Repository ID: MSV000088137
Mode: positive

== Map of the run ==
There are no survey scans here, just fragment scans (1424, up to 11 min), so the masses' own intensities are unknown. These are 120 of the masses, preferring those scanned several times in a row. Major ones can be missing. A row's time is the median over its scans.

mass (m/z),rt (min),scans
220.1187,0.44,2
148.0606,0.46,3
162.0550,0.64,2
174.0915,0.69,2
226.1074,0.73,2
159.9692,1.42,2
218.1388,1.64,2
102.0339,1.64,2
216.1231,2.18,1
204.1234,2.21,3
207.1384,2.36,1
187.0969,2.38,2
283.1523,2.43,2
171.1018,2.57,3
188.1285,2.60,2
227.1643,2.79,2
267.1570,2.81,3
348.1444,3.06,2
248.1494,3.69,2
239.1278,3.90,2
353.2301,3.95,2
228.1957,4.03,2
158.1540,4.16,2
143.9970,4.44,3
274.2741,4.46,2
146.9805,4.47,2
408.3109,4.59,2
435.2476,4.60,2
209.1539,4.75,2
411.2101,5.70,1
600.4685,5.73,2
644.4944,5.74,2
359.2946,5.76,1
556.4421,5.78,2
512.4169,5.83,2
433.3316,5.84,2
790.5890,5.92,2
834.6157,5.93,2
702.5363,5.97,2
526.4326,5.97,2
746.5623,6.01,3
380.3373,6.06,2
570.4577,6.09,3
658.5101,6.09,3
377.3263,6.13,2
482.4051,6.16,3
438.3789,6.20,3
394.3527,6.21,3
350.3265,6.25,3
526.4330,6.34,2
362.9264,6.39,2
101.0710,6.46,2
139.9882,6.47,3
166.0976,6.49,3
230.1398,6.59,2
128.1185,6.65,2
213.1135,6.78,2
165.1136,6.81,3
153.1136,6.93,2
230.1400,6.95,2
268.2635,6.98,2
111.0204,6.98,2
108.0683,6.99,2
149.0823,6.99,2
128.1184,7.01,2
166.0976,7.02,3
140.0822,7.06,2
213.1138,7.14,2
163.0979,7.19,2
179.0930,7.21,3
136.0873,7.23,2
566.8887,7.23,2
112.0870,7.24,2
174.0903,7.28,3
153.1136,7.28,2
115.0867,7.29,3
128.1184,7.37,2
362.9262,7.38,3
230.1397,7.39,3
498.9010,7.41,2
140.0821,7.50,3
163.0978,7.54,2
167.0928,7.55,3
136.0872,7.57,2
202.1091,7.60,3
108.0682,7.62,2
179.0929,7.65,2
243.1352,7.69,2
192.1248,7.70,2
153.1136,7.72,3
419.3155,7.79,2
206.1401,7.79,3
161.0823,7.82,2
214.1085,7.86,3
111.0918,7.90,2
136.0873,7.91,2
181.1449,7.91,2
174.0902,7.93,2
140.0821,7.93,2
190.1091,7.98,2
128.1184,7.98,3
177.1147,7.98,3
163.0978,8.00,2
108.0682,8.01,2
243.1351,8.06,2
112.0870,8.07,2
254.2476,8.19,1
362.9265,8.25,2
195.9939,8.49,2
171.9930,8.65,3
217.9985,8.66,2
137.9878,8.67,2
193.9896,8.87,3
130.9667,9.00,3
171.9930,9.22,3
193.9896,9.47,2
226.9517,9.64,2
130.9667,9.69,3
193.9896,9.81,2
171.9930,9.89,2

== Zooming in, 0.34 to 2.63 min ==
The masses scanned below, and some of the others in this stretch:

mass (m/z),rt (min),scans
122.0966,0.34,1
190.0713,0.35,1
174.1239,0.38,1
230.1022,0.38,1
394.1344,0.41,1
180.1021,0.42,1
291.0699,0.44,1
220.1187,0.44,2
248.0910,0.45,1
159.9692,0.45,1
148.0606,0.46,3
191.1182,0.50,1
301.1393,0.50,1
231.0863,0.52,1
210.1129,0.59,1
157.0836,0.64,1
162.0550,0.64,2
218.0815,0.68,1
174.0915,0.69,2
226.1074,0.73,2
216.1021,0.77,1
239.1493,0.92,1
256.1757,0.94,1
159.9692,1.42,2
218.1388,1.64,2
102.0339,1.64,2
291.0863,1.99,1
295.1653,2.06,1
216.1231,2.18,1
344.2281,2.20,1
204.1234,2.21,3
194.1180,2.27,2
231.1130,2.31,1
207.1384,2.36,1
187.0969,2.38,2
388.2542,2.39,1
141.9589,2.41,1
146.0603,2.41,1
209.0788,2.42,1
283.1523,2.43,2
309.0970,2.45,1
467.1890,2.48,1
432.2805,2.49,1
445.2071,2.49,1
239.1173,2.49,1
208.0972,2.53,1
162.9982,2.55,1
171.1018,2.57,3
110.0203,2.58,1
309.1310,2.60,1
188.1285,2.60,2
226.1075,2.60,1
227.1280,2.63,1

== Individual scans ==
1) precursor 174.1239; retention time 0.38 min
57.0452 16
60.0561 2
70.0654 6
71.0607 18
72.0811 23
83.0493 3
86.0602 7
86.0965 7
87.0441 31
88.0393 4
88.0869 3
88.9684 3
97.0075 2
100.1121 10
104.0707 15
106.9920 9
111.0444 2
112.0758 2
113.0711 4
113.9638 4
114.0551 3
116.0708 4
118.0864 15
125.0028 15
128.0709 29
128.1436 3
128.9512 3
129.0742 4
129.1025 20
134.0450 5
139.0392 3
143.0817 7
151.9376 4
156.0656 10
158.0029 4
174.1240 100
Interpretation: Ion C7H16N3O2+, likely [M+H]+ of C7H15N3O2; structure open.
Assigned peaks: 174.1240: C7H16N3O2+ precursor; 143.0817: C6H11N2O2+ loss of CH5N; 129.1025: C6H13N2O+ loss of CH3NO; 128.0709: C6H10NO2+ loss of CH6N2; 118.0864: C5H12NO2+ loss of C2H4N2; 116.0708: C5H10NO2+ loss of C2H6N2; 114.0551: C5H8NO2+ loss of C2H8N2; 113.0711: C5H9N2O+ loss of C2H7NO; 112.0758: C6H10NO+ loss of CH6N2O; 104.0707: C4H10NO2+ loss of C3H6N2; 100.1121: C6H14N+ loss of CH2N2O2; 88.0869: C3H10N3+ loss of C4H6O2; 88.0393: C3H6NO2+ loss of C4H10N2; 87.0441: C4H7O2+ loss of C3H9N3; 86.0965: C5H12N+ loss of C2H4N2O2; 86.0602: C4H8NO+ loss of C3H8N2O; 83.0493: C5H7O+ loss of C2H9N3O; 72.0811: C4H10N+; 71.0607: C3H7N2+; 70.0654: C4H8N+; 57.0452: C2H5N2+

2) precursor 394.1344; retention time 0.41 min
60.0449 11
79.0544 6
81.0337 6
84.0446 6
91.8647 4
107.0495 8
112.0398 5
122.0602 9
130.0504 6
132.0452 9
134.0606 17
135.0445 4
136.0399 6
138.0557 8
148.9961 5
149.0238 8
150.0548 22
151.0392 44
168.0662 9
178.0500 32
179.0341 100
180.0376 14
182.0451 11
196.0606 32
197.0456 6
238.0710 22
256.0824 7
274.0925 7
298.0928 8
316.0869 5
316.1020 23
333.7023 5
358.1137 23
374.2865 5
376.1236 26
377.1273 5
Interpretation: The ion is C15H24NO11+.
Assigned peaks: 376.1236: C15H22NO10+ loss of H2O; 358.1137: C15H20NO9+ loss of 2 H2O; 316.1020: C13H18NO8+ loss of C2H6O3; 316.0869: C9H18NO11+ loss of C6H6; 298.0928: C13H16NO7+; 274.0925: C11H16NO7+; 256.0824: C11H14NO6+; 197.0456: C9H9O5+; 196.0606: C9H10NO4+; 182.0451: C8H8NO4+; 179.0341: C9H7O4+; 178.0500: C9H8NO3+; 168.0662: C8H10NO3+; 151.0392: C8H7O3+; 150.0548: C8H8NO2+; 149.0238: C8H5O3+; 138.0557: C7H8NO2+; 136.0399: C7H6NO2+; 135.0445: C8H7O2+; 134.0606: C8H8NO+; 132.0452: C8H6NO+; 130.0504: C5H8NO3+; 122.0602: C7H8NO+; 112.0398: C5H6NO2+; 107.0495: C7H7O+; 84.0446: C4H6NO+; 81.0337: C5H5O+; 79.0544: C6H7+; 60.0449: C2H6NO+

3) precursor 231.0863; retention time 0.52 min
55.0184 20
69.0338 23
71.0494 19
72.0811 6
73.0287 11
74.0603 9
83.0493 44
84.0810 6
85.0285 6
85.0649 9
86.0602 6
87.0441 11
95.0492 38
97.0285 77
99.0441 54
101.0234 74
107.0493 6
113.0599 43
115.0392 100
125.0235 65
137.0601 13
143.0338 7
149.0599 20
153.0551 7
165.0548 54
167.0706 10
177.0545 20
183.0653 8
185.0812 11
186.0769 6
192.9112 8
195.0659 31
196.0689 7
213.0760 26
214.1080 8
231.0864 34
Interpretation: The ion is C10H15O6+.
Assigned peaks: 231.0864: C10H15O6+ precursor; 213.0760: C10H13O5+ loss of H2O; 195.0659: C10H11O4+ loss of 2 H2O; 185.0812: C9H13O4+ loss of CH2O2; 183.0653: C9H11O4+ loss of CH4O2; 177.0545: C10H9O3+ loss of 3 H2O; 167.0706: C9H11O3+ loss of CH2O2 + H2O; 165.0548: C9H9O3+; 153.0551: C8H9O3+ loss of C2H6O3; 149.0599: C9H9O2+; 143.0338: C6H7O4+ loss of C4H8O2; 137.0601: C8H9O2+ loss of C2H6O4; 125.0235: C6H5O3+; 115.0392: C5H7O3+; 113.0599: C6H9O2+; 107.0493: C7H7O+; 101.0234: C4H5O3+; 99.0441: C5H7O2+; 97.0285: C5H5O2+; 95.0492: C6H7O+; 87.0441: C4H7O2+; 85.0649: C5H9O+; 85.0285: C4H5O2+; 83.0493: C5H7O+; 73.0287: C3H5O2+; 71.0494: C4H7O+; 69.0338: C4H5O+; 55.0184: C3H3O+

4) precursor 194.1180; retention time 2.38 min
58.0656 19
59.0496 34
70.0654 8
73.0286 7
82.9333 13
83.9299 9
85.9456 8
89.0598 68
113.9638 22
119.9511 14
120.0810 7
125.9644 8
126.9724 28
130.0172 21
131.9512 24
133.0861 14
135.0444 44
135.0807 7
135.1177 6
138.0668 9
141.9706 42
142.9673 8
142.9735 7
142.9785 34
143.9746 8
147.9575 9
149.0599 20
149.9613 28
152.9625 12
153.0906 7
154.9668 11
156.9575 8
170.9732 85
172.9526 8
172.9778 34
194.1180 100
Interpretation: Best ion formula, uncertain: C11H16NO2+. A better scan would help confirm this. Much of the strong signal is not assigned to this ion.

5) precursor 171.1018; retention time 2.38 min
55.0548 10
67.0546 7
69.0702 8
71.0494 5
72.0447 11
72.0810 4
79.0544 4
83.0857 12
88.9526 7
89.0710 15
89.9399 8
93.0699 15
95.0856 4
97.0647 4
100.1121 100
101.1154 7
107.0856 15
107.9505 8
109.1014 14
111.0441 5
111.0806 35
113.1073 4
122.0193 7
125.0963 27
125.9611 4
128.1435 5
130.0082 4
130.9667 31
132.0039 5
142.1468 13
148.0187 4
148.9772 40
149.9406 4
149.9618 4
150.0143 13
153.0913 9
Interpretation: Ion C9H15O3+, likely [M+H]+ of C9H14O3; structure open. Much of the strong signal is not assigned to this ion.

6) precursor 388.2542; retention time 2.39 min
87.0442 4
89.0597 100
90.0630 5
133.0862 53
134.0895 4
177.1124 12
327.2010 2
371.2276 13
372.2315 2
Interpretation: [M+NH4]+ of C16H34O9, probably Octaethylene glycol, OCCOCCOCCOCCOCCOCCOCCOCCO. Likely class: Organooxygen compounds.
Assigned peaks: 371.2276: C16H35O9+ loss of NH3; 177.1124: C8H17O4+ from *CCOCCOCCOCCO; 133.0862: C6H13O3+ from *CCOCCOCCO; 89.0597: C4H9O2+ from *CCOCCO; 87.0442: C4H7O2+
Candidates for C16H34O9 [M+NH4]+, with the chance of each: Octaethylene glycol, OCCOCCOCCOCCOCCOCCOCCOCCO (0.90); other (0.10)

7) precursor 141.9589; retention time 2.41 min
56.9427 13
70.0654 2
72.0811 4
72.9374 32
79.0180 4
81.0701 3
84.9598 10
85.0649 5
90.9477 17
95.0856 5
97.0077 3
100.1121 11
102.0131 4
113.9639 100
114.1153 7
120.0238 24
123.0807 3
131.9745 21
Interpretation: Reads as inorganic or metal-containing ion.

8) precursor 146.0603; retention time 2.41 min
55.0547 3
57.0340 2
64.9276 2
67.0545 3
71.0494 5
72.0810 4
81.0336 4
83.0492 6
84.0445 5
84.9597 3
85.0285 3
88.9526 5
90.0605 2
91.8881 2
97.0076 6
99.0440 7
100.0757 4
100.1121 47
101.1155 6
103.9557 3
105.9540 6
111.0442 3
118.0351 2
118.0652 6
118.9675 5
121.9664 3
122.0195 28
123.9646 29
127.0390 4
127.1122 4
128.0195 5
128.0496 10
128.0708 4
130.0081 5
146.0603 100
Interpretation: Best ion formula, uncertain: C9H8NO+.

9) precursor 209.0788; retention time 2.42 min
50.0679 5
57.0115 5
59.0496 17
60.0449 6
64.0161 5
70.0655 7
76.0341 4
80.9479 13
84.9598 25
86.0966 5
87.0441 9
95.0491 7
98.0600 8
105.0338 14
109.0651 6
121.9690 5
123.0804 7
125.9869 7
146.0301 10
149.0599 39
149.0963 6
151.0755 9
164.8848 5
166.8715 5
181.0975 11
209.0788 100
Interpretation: By mass alone: 123.0804 C8H11O+, 109.0651 C7H9O+, 98.0600 C5H8NO+, 95.0491 C6H7O+, 87.0441 C4H7O2+, 70.0655 C4H8N+, 60.0449 C2H6NO+, 59.0496 C3H7O+.

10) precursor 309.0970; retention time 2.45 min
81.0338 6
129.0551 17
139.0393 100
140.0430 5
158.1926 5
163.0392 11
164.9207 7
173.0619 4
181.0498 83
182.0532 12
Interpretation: Best ion formula, uncertain: C15H17O7+.
Assigned peaks: 181.0498: C9H9O4+; 163.0392: C9H7O3+; 139.0393: C7H7O3+; 129.0551: C6H9O3+; 81.0338: C5H5O+

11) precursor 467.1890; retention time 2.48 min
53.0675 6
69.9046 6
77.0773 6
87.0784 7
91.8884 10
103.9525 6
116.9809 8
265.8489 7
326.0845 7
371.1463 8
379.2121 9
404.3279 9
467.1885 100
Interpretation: The ion is C21H32NaO10+. Another ion of the same compound would help confirm this.

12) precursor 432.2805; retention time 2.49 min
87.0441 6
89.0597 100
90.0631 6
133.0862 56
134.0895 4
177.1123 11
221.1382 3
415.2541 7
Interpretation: [M+NH4]+ of C18H38O10, probably Nonaethylene glycol, OCCOCCOCCOCCOCCOCCOCCOCCOCCO.
Assigned peaks: 415.2541: C18H39O10+ loss of NH3; 177.1123: C8H17O4+ from *CCOCCOCCOCCO; 133.0862: C6H13O3+ from *CCOCCOCCO; 89.0597: C4H9O2+ from *CCOCCO; 87.0441: C4H7O2+
Candidates for C18H38O10 [M+NH4]+, with the chance of each: Nonaethylene glycol, OCCOCCOCCOCCOCCOCCOCCOCCOCCO (0.88); other (0.12)

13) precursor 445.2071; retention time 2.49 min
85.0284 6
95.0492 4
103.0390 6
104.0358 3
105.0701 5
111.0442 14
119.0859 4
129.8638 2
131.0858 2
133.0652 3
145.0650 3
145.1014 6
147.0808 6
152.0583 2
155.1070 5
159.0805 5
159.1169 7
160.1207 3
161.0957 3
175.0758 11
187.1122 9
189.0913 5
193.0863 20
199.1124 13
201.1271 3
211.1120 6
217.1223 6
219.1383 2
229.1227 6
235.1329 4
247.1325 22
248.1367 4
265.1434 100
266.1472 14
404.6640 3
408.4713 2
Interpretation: [M+H]+ of C21H32O10; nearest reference CC(C=CC1(O)C2(C)COC1(C)CC(OC1OC(CO)C(O)C(O)C1O)C2)=CC(=O)O, or a close isomer.
Assigned peaks: 265.1434: C15H21O4+; 247.1325: C15H19O3+; 229.1227: C15H17O2+; 217.1223: C14H17O2+; 211.1120: C15H15O+; 201.1271: C14H17O+; 199.1124: C14H15O+; 193.0863: C11H13O3+; 189.0913: C12H13O2+; 187.1122: C13H15O+; 175.0758: C11H11O2+; 161.0957: C11H13O+; 159.1169: C12H15+; 159.0805: C11H11O+; 147.0808: C10H11O+; 145.1014: C11H13+; 145.0650: C10H9O+; 133.0652: C9H9O+; 131.0858: C10H11+; 119.0859: C9H11+; 111.0442: C6H7O2+; 105.0701: C8H9+; 95.0492: C6H7O+; 85.0284: C4H5O2+

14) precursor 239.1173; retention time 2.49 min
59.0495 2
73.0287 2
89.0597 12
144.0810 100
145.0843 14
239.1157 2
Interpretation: By mass alone: 144.0810 C10H10N+, 89.0597 C4H9O2+. Ranked ion formulas (unconfirmed): C15H15N2O+, score 0.13.

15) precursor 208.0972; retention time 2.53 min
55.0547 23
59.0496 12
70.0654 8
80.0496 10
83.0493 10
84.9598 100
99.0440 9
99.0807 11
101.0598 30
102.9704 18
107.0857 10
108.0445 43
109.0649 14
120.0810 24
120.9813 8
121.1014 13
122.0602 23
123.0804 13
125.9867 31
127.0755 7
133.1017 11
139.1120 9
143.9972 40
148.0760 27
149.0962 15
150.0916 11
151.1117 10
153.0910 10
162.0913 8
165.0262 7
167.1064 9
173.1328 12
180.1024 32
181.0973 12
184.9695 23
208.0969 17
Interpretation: Best ion formula, uncertain: C11H14NO3+.
Assigned peaks: 208.0969: C11H14NO3+ precursor; 180.1024: C10H14NO2+ loss of CO; 162.0913: C10H12NO+ loss of CH2O2; 153.0910: C9H13O2+ loss of C2HNO; 150.0916: C9H12NO+ loss of C2H2O2; 149.0962: C10H13O+ loss of CHNO2; 148.0760: C9H10NO+ loss of C2H4O2; 133.1017: C10H13+ loss of CHNO3; 127.0755: C7H11O2+ loss of C4H3NO; 123.0804: C8H11O+ loss of C3H3NO2; 122.0602: C7H8NO+ loss of C4H6O2; 121.1014: C9H13+ loss of C2HNO3; 120.0810: C8H10N+ loss of C3H4O3; 109.0649: C7H9O+ loss of C4H5NO2; 108.0445: C6H6NO+; 107.0857: C8H11+; 101.0598: C5H9O2+; 99.0807: C6H11O+; 99.0440: C5H7O2+; 83.0493: C5H7O+; 80.0496: C5H6N+; 70.0654: C4H8N+; 59.0496: C3H7O+; 55.0547: C4H7+

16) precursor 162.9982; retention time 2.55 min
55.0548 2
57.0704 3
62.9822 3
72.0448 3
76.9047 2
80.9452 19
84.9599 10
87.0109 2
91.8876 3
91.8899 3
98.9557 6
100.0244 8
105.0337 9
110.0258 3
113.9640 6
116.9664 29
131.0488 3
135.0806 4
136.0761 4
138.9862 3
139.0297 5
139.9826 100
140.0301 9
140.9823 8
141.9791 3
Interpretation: Reads as inorganic or metal-containing ion.

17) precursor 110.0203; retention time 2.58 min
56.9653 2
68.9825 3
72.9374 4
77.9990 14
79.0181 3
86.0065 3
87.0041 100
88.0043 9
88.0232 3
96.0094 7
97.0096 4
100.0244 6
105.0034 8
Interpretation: Reads as inorganic or metal-containing ion.

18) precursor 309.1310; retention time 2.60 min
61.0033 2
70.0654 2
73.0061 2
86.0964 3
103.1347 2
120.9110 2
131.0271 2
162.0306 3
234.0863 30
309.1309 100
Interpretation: By mass alone: 86.0964 C5H12N+, 70.0654 C4H8N+.

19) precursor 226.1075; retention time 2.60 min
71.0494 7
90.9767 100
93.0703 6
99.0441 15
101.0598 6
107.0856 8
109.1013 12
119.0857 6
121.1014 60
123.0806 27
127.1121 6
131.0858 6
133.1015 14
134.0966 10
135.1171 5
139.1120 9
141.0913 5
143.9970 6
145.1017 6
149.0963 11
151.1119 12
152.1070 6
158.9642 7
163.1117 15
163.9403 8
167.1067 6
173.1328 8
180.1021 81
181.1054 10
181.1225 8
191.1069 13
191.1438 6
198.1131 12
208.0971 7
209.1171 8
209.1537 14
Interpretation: Ion C11H16NO4+, likely [M+H]+ of C11H15NO4; structure open.
Assigned peaks: 208.0971: C11H14NO3+ loss of H2O; 198.1131: C10H16NO3+ loss of CO; 180.1021: C10H14NO2+ loss of CH2O2; 167.1067: C10H15O2+ loss of CHNO2; 152.1070: C9H14NO+ loss of C2H2O3; 151.1119: C10H15O+ loss of CHNO3; 149.0963: C10H13O+ loss of CH3NO3; 141.0913: C8H13O2+ loss of C3H3NO2; 139.1120: C9H15O+ loss of C2HNO3; 135.1171: C10H15+ loss of CHNO4; 134.0966: C9H12N+ loss of C2H4O4; 133.1015: C10H13+ loss of CH3NO4; 131.0858: C10H11+ loss of CH5NO4; 127.1121: C8H15O+ loss of C3HNO3; 123.0806: C8H11O+; 121.1014: C9H13+; 119.0857: C9H11+; 109.1013: C8H13+; 107.0856: C8H11+; 101.0598: C5H9O2+; 99.0441: C5H7O2+; 93.0703: C7H9+; 71.0494: C4H7O+

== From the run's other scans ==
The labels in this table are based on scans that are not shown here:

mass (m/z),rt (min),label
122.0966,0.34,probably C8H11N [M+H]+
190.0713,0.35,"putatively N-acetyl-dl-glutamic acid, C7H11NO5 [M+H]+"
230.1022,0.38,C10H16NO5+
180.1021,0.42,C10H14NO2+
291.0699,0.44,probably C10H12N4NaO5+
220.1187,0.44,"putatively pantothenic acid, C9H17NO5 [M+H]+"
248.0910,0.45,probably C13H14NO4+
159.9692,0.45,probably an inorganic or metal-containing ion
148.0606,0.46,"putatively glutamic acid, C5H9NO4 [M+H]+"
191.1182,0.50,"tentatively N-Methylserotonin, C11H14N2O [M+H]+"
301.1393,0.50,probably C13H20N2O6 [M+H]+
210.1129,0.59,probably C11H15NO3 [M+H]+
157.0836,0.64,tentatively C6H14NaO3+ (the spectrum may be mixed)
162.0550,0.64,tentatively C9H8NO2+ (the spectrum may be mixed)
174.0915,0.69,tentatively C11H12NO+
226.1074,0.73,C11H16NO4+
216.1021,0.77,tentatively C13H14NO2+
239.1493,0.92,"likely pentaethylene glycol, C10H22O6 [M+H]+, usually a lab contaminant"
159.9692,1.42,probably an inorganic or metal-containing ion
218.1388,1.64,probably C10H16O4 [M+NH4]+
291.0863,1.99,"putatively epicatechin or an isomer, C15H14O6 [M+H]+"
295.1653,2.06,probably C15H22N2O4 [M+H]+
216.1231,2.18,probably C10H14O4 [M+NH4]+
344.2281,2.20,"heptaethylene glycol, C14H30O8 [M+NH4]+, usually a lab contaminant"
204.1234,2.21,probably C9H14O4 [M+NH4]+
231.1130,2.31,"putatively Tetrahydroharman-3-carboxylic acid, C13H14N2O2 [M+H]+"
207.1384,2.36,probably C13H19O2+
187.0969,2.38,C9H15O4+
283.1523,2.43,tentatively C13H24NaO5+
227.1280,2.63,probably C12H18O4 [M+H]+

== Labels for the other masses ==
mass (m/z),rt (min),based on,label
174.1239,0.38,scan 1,probably C7H15N3O2 [M+H]+
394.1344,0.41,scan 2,C15H24NO11+
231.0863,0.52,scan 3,C10H15O6+
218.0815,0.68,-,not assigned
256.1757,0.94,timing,"probably [M+NH4]+ of the molecule that gives 239.1493 (likely pentaethylene glycol), usually a lab contaminant"
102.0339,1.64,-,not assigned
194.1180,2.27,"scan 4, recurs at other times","tentatively C11H16NO2+ (the spectrum may be mixed) (perhaps background, or a peak's tail)"
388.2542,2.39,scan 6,"likely Octaethylene glycol, C16H34O9 [M+NH4]+, usually a lab contaminant"
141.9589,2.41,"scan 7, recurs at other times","probably an inorganic or metal-containing ion (perhaps background, or a peak's tail)"
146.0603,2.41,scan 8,tentatively C9H8NO+
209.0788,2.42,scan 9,not assigned
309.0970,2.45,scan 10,tentatively C15H17O7+
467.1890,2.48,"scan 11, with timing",probably [M+Na]+ of the molecule that gives 445.2071 (C21H32O10)
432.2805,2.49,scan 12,"likely Nonaethylene glycol, C18H38O10 [M+NH4]+, usually a lab contaminant"
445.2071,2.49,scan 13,"tentatively CC(C=CC1(O)C2(C)COC1(C)CC(OC1OC(CO)C(O)C(O)C1O)C2)=CC(=O)O or an isomer, C21H32O10 [M+H]+"
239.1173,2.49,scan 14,not assigned
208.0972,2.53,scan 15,tentatively C11H14NO3+
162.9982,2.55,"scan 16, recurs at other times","probably an inorganic or metal-containing ion (perhaps background, or a peak's tail)"
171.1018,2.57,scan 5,probably C9H14O3 [M+H]+ (the spectrum may be mixed)
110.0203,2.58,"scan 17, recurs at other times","probably an inorganic or metal-containing ion (perhaps background, or a peak's tail)"
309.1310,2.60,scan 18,not assigned
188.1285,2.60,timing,probably [M+NH4]+ of the molecule that gives 171.1018 (C9H14O3)
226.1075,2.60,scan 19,probably C11H15NO4 [M+H]+

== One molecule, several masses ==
- At 0.92 min, 2 masses probably come from one molecule, likely pentaethylene glycol (C10H22O6), usually a lab contaminant: 239.1493 [M+H]+ and 256.1757 [M+NH4]+.
- At 2.49 min, 2 masses probably come from one molecule, tentatively CC(C=CC1(O)C2(C)COC1(C)CC(OC1OC(CO)C(O)C(O)C1O)C2)=CC(=O)O or an isomer (C21H32O10): 445.2071 [M+H]+ and 467.1890 [M+Na]+.
- At 2.57 min, 2 masses probably come from one molecule, C9H14O3: 171.1018 [M+H]+ and 188.1285 [M+NH4]+.